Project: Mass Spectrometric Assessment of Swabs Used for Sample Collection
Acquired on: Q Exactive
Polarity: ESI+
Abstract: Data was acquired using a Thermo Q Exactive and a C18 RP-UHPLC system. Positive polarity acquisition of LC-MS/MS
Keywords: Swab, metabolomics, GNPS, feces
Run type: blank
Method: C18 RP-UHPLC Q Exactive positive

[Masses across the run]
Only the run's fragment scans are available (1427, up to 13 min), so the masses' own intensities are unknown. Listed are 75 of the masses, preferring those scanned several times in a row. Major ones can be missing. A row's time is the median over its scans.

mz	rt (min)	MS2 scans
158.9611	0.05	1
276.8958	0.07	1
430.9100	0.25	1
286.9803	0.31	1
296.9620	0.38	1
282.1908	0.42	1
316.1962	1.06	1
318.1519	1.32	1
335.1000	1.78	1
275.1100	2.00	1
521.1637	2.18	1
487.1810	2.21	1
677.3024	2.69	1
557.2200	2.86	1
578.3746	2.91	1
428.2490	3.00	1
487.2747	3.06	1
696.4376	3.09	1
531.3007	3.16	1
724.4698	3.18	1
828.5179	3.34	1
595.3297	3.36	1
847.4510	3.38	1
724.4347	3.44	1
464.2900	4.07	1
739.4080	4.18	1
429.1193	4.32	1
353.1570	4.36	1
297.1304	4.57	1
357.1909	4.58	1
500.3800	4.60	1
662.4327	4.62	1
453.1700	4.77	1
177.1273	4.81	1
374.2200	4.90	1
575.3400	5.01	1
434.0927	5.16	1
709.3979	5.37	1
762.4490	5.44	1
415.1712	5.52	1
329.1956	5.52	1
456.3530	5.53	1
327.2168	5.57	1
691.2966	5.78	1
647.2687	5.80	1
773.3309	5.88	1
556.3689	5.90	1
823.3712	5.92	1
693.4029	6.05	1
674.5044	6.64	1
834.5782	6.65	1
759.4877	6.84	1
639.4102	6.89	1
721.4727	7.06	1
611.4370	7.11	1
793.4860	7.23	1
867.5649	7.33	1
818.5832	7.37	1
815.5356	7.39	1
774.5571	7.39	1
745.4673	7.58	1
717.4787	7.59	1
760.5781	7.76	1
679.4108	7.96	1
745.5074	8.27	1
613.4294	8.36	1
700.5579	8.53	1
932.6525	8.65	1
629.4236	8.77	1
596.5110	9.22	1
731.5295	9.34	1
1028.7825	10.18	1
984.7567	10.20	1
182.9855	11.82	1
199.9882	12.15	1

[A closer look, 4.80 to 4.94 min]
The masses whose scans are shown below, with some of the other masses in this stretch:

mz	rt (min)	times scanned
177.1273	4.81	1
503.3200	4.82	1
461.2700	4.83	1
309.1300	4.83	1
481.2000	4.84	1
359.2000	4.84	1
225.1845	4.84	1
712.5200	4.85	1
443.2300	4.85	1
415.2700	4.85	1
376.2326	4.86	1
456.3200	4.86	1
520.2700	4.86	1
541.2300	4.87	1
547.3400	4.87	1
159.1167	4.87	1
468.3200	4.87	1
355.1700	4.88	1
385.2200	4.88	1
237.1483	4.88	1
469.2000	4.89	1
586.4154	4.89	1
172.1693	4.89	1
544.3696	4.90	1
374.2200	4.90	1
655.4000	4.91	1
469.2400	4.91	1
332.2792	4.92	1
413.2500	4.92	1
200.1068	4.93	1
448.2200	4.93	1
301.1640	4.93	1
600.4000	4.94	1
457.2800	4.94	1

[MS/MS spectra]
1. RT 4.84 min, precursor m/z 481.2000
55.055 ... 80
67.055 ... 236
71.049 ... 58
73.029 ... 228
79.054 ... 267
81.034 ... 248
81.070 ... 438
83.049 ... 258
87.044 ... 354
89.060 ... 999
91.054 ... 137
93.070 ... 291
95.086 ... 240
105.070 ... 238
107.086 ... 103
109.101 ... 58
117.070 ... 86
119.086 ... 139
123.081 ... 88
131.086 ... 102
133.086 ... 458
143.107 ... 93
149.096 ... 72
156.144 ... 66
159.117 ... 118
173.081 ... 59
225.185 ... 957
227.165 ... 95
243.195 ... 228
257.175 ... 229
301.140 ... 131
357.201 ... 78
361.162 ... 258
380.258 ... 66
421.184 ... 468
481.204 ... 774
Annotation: Likely formula C22H34O10 ([M+Na]+, ion C22H34NaO10+).
Annotated peaks: 55.055 C4H7+; 67.055 C5H7+; 71.049 C4H7O+; 73.029 C3H5O2+; 79.054 C6H7+; 81.034 C5H5O+; 81.070 C6H9+; 83.049 C5H7O+; 87.044 C4H7O2+; 89.060 C4H9O2+; 91.054 C7H7+; 93.070 C7H9+; 95.086 C7H11+; 105.070 C8H9+; 107.086 C8H11+; 109.101 C8H13+; 117.070 C9H9+; 119.086 C9H11+; 123.081 C8H11O+; 131.086 C10H11+; 143.107 C8H15O2+; 149.096 C10H13O+; 159.117 C12H15+; 173.081 C8H13O4+; 225.185 C14H25O2+; 227.165 C13H23O3+; 243.195 C14H27O3+; 257.175 C14H25O4+; 301.140 C16H22NaO4+ (C6H12O6 lost); 361.162 C18H26NaO6+ (C4H8O4 lost); 421.184 C20H30NaO8+ (C2H4O2 lost); 481.204 C22H34NaO10+ (precursor)

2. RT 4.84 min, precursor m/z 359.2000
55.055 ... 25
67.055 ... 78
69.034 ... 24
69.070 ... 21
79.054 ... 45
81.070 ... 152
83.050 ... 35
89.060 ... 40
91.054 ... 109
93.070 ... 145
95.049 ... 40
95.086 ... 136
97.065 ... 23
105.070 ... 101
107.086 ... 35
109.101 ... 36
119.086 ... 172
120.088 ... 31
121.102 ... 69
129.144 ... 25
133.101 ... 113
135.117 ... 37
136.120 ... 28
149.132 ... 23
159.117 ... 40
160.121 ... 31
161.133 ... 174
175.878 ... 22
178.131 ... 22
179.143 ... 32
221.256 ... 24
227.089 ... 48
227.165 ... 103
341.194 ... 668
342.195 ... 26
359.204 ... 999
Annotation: Small ions: 161.133 C12H17+, 159.117 C12H15+, 135.117 C10H15+, 121.102 C9H13+, 119.086 C9H11+, 109.101 C8H13+, 107.086 C8H11+, 105.070 C8H9+, 95.086 C7H11+, 93.070 C7H9+, 91.054 C7H7+, 89.060 C4H9O2+, 83.050 C5H7O+, 81.070 C6H9+, 79.054 C6H7+, 67.055 C5H7+. Commonly read as 91.054 (benzyl or tropylium), though other structures fit.

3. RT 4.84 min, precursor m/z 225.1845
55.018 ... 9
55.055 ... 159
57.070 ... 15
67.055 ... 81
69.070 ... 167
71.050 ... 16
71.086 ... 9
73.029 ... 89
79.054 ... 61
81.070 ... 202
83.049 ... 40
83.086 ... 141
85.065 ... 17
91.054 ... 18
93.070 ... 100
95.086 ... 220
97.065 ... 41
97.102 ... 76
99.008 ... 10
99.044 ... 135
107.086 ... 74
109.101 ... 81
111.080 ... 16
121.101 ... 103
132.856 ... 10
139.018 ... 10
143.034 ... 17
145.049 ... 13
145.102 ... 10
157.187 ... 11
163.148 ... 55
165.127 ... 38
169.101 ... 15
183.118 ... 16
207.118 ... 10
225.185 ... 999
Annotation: Composition C14H25O2+; not identified further.
Annotated peaks: 55.018 C3H3O+ (C11H22O lost); 55.055 C4H7+ (C10H18O2 lost); 57.070 C4H9+ (C10H16O2 lost); 67.055 C5H7+ (C9H18O2 lost); 69.070 C5H9+ (C9H16O2 lost); 71.050 C4H7O+ (C10H18O lost); 71.086 C5H11+ (C9H14O2 lost); 73.029 C3H5O2+ (C11H20 lost); 79.054 C6H7+ (C8H18O2 lost); 81.070 C6H9+ (C8H16O2 lost); 83.049 C5H7O+ (C9H18O lost); 83.086 C6H11+ (C8H14O2 lost); 85.065 C5H9O+ (C9H16O lost); 91.054 C7H7+; 93.070 C7H9+ (C7H16O2 lost); 95.086 C7H11+ (C7H14O2 lost); 97.065 C6H9O+ (C8H16O lost); 97.102 C7H13+ (C7H12O2 lost); 99.044 C5H7O2+ (C9H18 lost); 107.086 C8H11+ (C6H14O2 lost); 109.101 C8H13+ (C6H12O2 lost); 111.080 C7H11O+ (C7H14O lost); 121.101 C9H13+ (C5H12O2 lost); 145.102 C11H13+; 163.148 C12H19+ (C2H6O2 lost); 165.127 C11H17O+ (C3H8O lost); 225.185 C14H25O2+ (precursor)

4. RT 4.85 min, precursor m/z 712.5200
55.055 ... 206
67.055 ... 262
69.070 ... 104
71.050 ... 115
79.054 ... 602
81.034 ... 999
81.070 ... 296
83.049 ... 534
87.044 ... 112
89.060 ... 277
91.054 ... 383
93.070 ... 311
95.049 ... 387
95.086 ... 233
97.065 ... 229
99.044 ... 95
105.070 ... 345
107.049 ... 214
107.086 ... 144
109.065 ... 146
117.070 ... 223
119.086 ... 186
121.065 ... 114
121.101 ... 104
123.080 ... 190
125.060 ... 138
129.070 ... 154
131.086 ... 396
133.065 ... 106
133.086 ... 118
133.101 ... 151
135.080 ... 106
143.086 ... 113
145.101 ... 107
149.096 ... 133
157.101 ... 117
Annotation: Small ions: 157.101 C12H13+, 145.101 C11H13+, 143.086 C11H11+, 131.086 C10H11+, 129.070 C10H9+, 121.101 C9H13+, 119.086 C9H11+, 117.070 C9H9+, 107.086 C8H11+, 105.070 C8H9+, 95.086 C7H11+, 93.070 C7H9+, 91.054 C7H7+, 89.060 C4H9O2+, 87.044 C4H7O2+, 81.070 C6H9+, 79.054 C6H7+, 71.050 C4H7O+, 69.070 C5H9+, 67.055 C5H7+, 55.055 C4H7+. Commonly read as 91.054 (benzyl or tropylium), 89.060 (polyethylene glycol unit), though other structures fit. Formula candidates: C36H74NO12+ 0.11.

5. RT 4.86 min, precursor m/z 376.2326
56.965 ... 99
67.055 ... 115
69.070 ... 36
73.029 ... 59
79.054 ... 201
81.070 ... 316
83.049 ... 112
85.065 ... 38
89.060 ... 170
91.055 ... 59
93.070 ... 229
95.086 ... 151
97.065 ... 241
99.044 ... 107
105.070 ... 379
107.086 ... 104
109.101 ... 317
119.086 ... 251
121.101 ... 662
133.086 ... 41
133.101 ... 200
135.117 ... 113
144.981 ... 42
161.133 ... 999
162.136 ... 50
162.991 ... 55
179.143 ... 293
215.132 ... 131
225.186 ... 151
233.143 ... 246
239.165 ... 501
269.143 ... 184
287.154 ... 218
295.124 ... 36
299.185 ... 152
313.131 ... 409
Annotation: Likely formula C18H30O7 ([M+NH4]+, ion C18H34NO7+).
Annotated peaks: 67.055 C5H7+; 73.029 C3H5O2+; 79.054 C6H7+; 81.070 C6H9+; 83.049 C5H7O+; 89.060 C4H9O2+; 91.055 C7H7+; 93.070 C7H9+; 95.086 C7H11+; 97.065 C6H9O+; 99.044 C5H7O2+; 105.070 C8H9+; 107.086 C8H11+; 109.101 C8H13+; 119.086 C9H11+; 121.101 C9H13+; 135.117 C10H15+; 161.133 C12H17+; 179.143 C12H19O+ (C6H15NO6 lost); 225.186 C14H25O2+ (C4H9NO5 lost); 239.165 C14H23O3+ (C4H11NO4 lost); 299.185 C16H27O5+ (C2H7NO2 lost)

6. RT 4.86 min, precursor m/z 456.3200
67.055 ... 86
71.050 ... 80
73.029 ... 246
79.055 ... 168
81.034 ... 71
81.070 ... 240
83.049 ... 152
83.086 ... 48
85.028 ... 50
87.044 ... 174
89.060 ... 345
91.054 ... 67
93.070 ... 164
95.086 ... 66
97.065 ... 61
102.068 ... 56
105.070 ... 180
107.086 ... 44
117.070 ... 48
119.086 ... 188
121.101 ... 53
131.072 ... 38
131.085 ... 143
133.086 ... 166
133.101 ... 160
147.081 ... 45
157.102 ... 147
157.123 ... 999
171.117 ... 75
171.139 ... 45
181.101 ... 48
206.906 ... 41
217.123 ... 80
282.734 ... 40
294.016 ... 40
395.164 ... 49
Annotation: Likely formula C21H42O9 ([M+NH4]+, ion C21H46NO9+).
Annotated peaks: 67.055 C5H7+; 71.050 C4H7O+; 73.029 C3H5O2+; 79.055 C6H7+; 81.034 C5H5O+; 81.070 C6H9+; 83.049 C5H7O+; 83.086 C6H11+; 85.028 C4H5O2+; 87.044 C4H7O2+; 89.060 C4H9O2+; 91.054 C7H7+; 93.070 C7H9+; 95.086 C7H11+; 97.065 C6H9O+; 105.070 C8H9+; 107.086 C8H11+; 117.070 C9H9+; 119.086 C9H11+; 121.101 C9H13+; 131.085 C10H11+; 147.081 C10H11O+; 157.102 C12H13+; 157.123 C9H17O2+; 171.117 C13H15+; 171.139 C10H19O2+; 181.101 C14H13+; 217.123 C14H17O2+
Structure candidates for C21H42O9 [M+NH4]+, most likely first: CCCCCCC(=O)OCCOCCOCCOCCOCCOCCOCCO (0.11); something else (0.89)

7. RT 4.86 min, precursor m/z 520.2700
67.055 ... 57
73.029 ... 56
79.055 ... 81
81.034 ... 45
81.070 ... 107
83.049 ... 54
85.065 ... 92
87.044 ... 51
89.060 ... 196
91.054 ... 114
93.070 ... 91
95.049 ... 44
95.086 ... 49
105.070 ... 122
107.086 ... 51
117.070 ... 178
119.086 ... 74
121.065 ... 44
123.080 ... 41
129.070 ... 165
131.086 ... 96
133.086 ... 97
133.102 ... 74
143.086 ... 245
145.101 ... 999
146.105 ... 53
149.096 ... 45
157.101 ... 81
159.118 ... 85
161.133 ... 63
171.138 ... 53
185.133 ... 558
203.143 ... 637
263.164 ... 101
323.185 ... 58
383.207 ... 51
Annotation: Small ions: 161.133 C12H17+, 159.118 C12H15+, 157.101 C12H13+, 145.101 C11H13+, 143.086 C11H11+, 131.086 C10H11+, 129.070 C10H9+, 119.086 C9H11+, 117.070 C9H9+, 107.086 C8H11+, 105.070 C8H9+, 93.070 C7H9+, 91.054 C7H7+, 89.060 C4H9O2+, 87.044 C4H7O2+, 81.070 C6H9+, 79.055 C6H7+, 73.029 C3H5O2+, 67.055 C5H7+. Commonly read as 89.060 (polyethylene glycol unit), though other structures fit. Formula candidates: C31H38NO6+ 0.19.

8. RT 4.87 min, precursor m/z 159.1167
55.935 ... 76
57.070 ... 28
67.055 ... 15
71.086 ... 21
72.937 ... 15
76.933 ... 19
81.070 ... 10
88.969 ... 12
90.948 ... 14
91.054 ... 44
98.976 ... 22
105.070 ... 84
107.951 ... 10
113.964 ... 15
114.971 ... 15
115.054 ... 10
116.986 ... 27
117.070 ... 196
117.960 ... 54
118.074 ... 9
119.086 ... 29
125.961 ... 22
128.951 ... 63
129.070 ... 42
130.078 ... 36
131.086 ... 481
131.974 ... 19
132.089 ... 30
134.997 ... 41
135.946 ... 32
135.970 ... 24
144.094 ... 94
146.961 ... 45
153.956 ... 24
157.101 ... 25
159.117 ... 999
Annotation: Composition C12H15+; not identified further.
Annotated peaks: 57.070 C4H9+ (C8H6 lost); 71.086 C5H11+ (C7H4 lost); 91.054 C7H7+ (C5H8 lost); 105.070 C8H9+ (C4H6 lost); 117.070 C9H9+ (C3H6 lost); 119.086 C9H11+ (C3H4 lost); 129.070 C10H9+ (C2H6 lost); 131.086 C10H11+ (C2H4 lost); 144.094 C11H12+•; 159.117 C12H15+ (precursor)
Structure candidates for C12H16O [M+H-H2O]+, most likely first: 4,6-dimethyl-1,2,3,4-tetrahydronaphthalen-1-ol, Cc1ccc2c(c1)C(C)CCC2O (0.09); 1,6-dimethyl-3,4-dihydro-2H-naphthalen-1-ol, Cc1ccc2c(c1)CCCC2(C)O (0.09); 4,5-dimethyl-1,2,3,4-tetrahydronaphthalen-1-ol, Cc1cccc2c1C(C)CCC2O (0.05); 2,2,5-trimethyl-1,3-dihydroinden-1-ol, Cc1ccc2c(c1)CC(C)(C)C2O (0.03); something else (0.74)

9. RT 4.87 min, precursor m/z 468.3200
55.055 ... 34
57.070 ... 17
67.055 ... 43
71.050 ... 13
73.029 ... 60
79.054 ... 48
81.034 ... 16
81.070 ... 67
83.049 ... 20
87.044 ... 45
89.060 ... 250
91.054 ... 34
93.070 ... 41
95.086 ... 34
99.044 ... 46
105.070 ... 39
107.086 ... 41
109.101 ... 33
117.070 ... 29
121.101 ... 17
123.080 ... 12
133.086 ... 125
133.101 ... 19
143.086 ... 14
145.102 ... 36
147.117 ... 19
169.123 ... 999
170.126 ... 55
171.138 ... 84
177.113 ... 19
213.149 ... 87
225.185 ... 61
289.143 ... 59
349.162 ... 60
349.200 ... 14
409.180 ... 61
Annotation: Likely formula C22H42O9 ([M+NH4]+, ion C22H46NO9+).
Annotated peaks: 67.055 C5H7+; 73.029 C3H5O2+; 79.054 C6H7+; 81.070 C6H9+; 87.044 C4H7O2+; 89.060 C4H9O2+; 93.070 C7H9+; 99.044 C5H7O2+; 107.086 C8H11+; 169.123 C10H17O2+; 171.138 C10H19O2+; 213.149 C12H21O3+; 225.185 C14H25O2+

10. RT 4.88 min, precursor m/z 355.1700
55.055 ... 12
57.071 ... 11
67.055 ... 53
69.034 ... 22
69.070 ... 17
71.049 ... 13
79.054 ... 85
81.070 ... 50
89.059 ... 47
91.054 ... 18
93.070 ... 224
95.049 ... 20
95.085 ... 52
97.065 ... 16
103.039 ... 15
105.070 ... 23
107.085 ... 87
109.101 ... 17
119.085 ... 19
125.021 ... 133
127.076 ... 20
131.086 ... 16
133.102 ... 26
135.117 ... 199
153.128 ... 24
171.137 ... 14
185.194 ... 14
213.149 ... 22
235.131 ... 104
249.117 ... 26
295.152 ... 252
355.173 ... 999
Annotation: Likely formula C16H28O7 ([M+Na]+, ion C16H28NaO7+).
Annotated peaks: 55.055 C4H7+; 57.071 C4H9+; 67.055 C5H7+; 69.034 C4H5O+; 69.070 C5H9+; 71.049 C4H7O+; 79.054 C6H7+; 81.070 C6H9+; 89.059 C4H9O2+; 91.054 C7H7+; 93.070 C7H9+; 95.049 C6H7O+; 95.085 C7H11+; 97.065 C6H9O+; 103.039 C4H7O3+; 105.070 C8H9+; 107.085 C8H11+; 109.101 C8H13+; 119.085 C9H11+; 125.021 C4H6NaO3+; 127.076 C7H11O2+; 131.086 C10H11+; 135.117 C10H15+; 153.128 C10H17O+; 213.149 C12H21O3+ (C4H7NaO4 lost); 235.131 C12H20NaO3+ (C4H8O4 lost); 295.152 C14H24NaO5+ (C2H4O2 lost); 355.173 C16H28NaO7+ (precursor)

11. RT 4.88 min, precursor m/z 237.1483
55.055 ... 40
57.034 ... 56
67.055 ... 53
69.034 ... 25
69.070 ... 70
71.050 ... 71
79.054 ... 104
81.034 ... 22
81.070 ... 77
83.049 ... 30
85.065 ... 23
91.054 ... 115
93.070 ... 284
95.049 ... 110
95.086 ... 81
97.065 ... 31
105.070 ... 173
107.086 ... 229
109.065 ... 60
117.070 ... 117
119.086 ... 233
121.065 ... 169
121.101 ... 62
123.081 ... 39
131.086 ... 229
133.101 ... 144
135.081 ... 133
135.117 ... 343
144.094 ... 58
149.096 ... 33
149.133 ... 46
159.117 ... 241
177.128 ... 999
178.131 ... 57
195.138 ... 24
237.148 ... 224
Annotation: Composition C14H21O3+; not identified further.
Annotated peaks: 55.055 C4H7+ (C10H14O3 lost); 57.034 C3H5O+ (C11H16O2 lost); 67.055 C5H7+ (C9H14O3 lost); 69.070 C5H9+ (C9H12O3 lost); 71.050 C4H7O+ (C10H14O2 lost); 79.054 C6H7+ (C8H14O3 lost); 81.070 C6H9+ (C8H12O3 lost); 91.054 C7H7+ (C7H14O3 lost); 93.070 C7H9+ (C7H12O3 lost); 95.049 C6H7O+ (C8H14O2 lost); 95.086 C7H11+ (C7H10O3 lost); 105.070 C8H9+ (C6H12O3 lost); 107.086 C8H11+ (C6H10O3 lost); 109.065 C7H9O+ (C7H12O2 lost); 117.070 C9H9+ (C5H12O3 lost); 119.086 C9H11+ (C5H10O3 lost); 121.065 C8H9O+ (C6H12O2 lost); 121.101 C9H13+ (C5H8O3 lost); 131.086 C10H11+ (C4H10O3 lost); 135.081 C9H11O+ (C5H10O2 lost); 135.117 C10H15+ (C4H6O3 lost); 149.133 C11H17+ (C3H4O3 lost); 159.117 C12H15+ (C2H6O3 lost); 177.128 C12H17O+ (C2H4O2 lost); 237.148 C14H21O3+ (precursor)

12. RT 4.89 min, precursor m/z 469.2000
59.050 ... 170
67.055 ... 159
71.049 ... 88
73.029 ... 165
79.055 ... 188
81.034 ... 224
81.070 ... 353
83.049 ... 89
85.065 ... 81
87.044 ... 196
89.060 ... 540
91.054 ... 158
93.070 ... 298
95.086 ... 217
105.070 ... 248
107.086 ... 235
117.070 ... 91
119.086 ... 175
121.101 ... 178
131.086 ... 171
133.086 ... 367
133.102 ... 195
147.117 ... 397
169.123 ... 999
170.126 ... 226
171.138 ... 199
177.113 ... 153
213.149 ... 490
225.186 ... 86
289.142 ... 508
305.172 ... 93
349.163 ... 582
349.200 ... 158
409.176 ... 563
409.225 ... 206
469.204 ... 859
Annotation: Small ions: 147.117 C11H15+, 131.086 C10H11+, 121.101 C9H13+, 119.086 C9H11+, 117.070 C9H9+, 107.086 C8H11+, 105.070 C8H9+, 95.086 C7H11+, 93.070 C7H9+, 91.054 C7H7+, 89.060 C4H9O2+, 87.044 C4H7O2+, 81.070 C6H9+, 79.055 C6H7+, 73.029 C3H5O2+, 67.055 C5H7+, 59.050 C3H7O+. Commonly read as 91.054 (benzyl or tropylium), 89.060 (polyethylene glycol unit), though other structures fit. Formula candidates: C23H34O8P+ 0.29.

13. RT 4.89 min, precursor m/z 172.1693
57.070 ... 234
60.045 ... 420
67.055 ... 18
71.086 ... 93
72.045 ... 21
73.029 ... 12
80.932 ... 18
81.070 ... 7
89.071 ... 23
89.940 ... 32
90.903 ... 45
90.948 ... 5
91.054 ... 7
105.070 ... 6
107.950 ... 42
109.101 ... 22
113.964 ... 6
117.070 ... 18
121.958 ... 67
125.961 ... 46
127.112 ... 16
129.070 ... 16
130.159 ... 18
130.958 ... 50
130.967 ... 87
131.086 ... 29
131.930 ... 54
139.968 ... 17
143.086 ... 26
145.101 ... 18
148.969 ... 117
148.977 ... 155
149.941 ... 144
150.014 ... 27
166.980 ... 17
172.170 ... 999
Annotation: Likely formula C10H21NO ([M+H]+, ion C10H22NO+).

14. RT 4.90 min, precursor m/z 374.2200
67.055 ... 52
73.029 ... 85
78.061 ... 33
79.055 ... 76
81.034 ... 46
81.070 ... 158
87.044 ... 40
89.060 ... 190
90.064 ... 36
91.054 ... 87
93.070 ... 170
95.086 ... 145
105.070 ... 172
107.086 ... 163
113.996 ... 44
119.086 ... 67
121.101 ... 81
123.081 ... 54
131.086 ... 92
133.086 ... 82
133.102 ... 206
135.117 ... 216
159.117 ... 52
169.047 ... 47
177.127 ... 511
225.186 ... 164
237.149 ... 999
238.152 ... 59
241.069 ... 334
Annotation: Likely formula C18H28O7 ([M+NH4]+, ion C18H32NO7+).
Annotated peaks: 67.055 C5H7+; 73.029 C3H5O2+; 79.055 C6H7+; 81.034 C5H5O+; 81.070 C6H9+; 87.044 C4H7O2+; 89.060 C4H9O2+; 91.054 C7H7+; 93.070 C7H9+; 95.086 C7H11+; 105.070 C8H9+; 107.086 C8H11+; 119.086 C9H11+; 121.101 C9H13+; 123.081 C8H11O+; 131.086 C10H11+; 135.117 C10H15+; 159.117 C12H15+; 177.127 C12H17O+ (C6H15NO6 lost); 225.186 C14H25O2+ (C4H7NO5 lost); 237.149 C14H21O3+ (C4H11NO4 lost)

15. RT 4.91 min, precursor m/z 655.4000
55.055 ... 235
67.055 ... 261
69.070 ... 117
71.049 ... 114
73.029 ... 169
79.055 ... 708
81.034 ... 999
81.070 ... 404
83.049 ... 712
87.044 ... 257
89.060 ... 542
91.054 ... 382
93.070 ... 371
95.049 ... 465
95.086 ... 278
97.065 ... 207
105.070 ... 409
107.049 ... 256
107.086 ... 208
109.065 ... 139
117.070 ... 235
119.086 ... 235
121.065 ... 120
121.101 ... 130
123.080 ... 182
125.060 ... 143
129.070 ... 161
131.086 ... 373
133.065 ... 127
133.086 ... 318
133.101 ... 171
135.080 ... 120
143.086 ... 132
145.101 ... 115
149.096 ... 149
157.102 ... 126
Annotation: Small ions: 157.102 C12H13+, 145.101 C11H13+, 143.086 C11H11+, 131.086 C10H11+, 129.070 C10H9+, 121.101 C9H13+, 119.086 C9H11+, 117.070 C9H9+, 107.086 C8H11+, 105.070 C8H9+, 95.086 C7H11+, 93.070 C7H9+, 91.054 C7H7+, 89.060 C4H9O2+, 87.044 C4H7O2+, 81.070 C6H9+, 79.055 C6H7+, 73.029 C3H5O2+, 69.070 C5H9+, 67.055 C5H7+, 55.055 C4H7+. Commonly read as 91.054 (benzyl or tropylium), 89.060 (polyethylene glycol unit), though other structures fit.

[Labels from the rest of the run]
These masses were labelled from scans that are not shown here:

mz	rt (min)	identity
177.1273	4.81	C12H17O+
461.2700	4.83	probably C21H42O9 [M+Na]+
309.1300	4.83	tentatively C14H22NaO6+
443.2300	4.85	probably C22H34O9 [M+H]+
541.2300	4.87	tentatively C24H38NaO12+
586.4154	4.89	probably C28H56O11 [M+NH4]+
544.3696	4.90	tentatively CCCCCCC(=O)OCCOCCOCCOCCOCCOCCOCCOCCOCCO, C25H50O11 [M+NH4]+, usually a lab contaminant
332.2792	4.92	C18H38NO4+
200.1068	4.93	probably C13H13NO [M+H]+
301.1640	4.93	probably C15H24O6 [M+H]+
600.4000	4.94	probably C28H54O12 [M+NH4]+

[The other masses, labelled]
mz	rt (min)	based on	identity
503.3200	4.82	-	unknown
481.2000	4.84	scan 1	probably C22H34O10 [M+Na]+
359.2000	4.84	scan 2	unknown
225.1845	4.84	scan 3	C14H25O2+
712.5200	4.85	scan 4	unknown
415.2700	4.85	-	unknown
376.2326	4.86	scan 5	probably C18H30O7 [M+NH4]+
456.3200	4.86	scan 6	probably C21H42O9 [M+NH4]+
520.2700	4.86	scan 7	unknown
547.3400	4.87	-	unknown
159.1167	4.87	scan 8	C12H15+
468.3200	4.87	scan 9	probably C22H42O9 [M+NH4]+
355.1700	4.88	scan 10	probably C16H28O7 [M+Na]+
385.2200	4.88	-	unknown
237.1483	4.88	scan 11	C14H21O3+
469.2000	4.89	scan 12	unknown
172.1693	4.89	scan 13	probably C10H21NO [M+H]+
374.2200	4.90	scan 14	probably C18H28O7 [M+NH4]+
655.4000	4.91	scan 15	unknown
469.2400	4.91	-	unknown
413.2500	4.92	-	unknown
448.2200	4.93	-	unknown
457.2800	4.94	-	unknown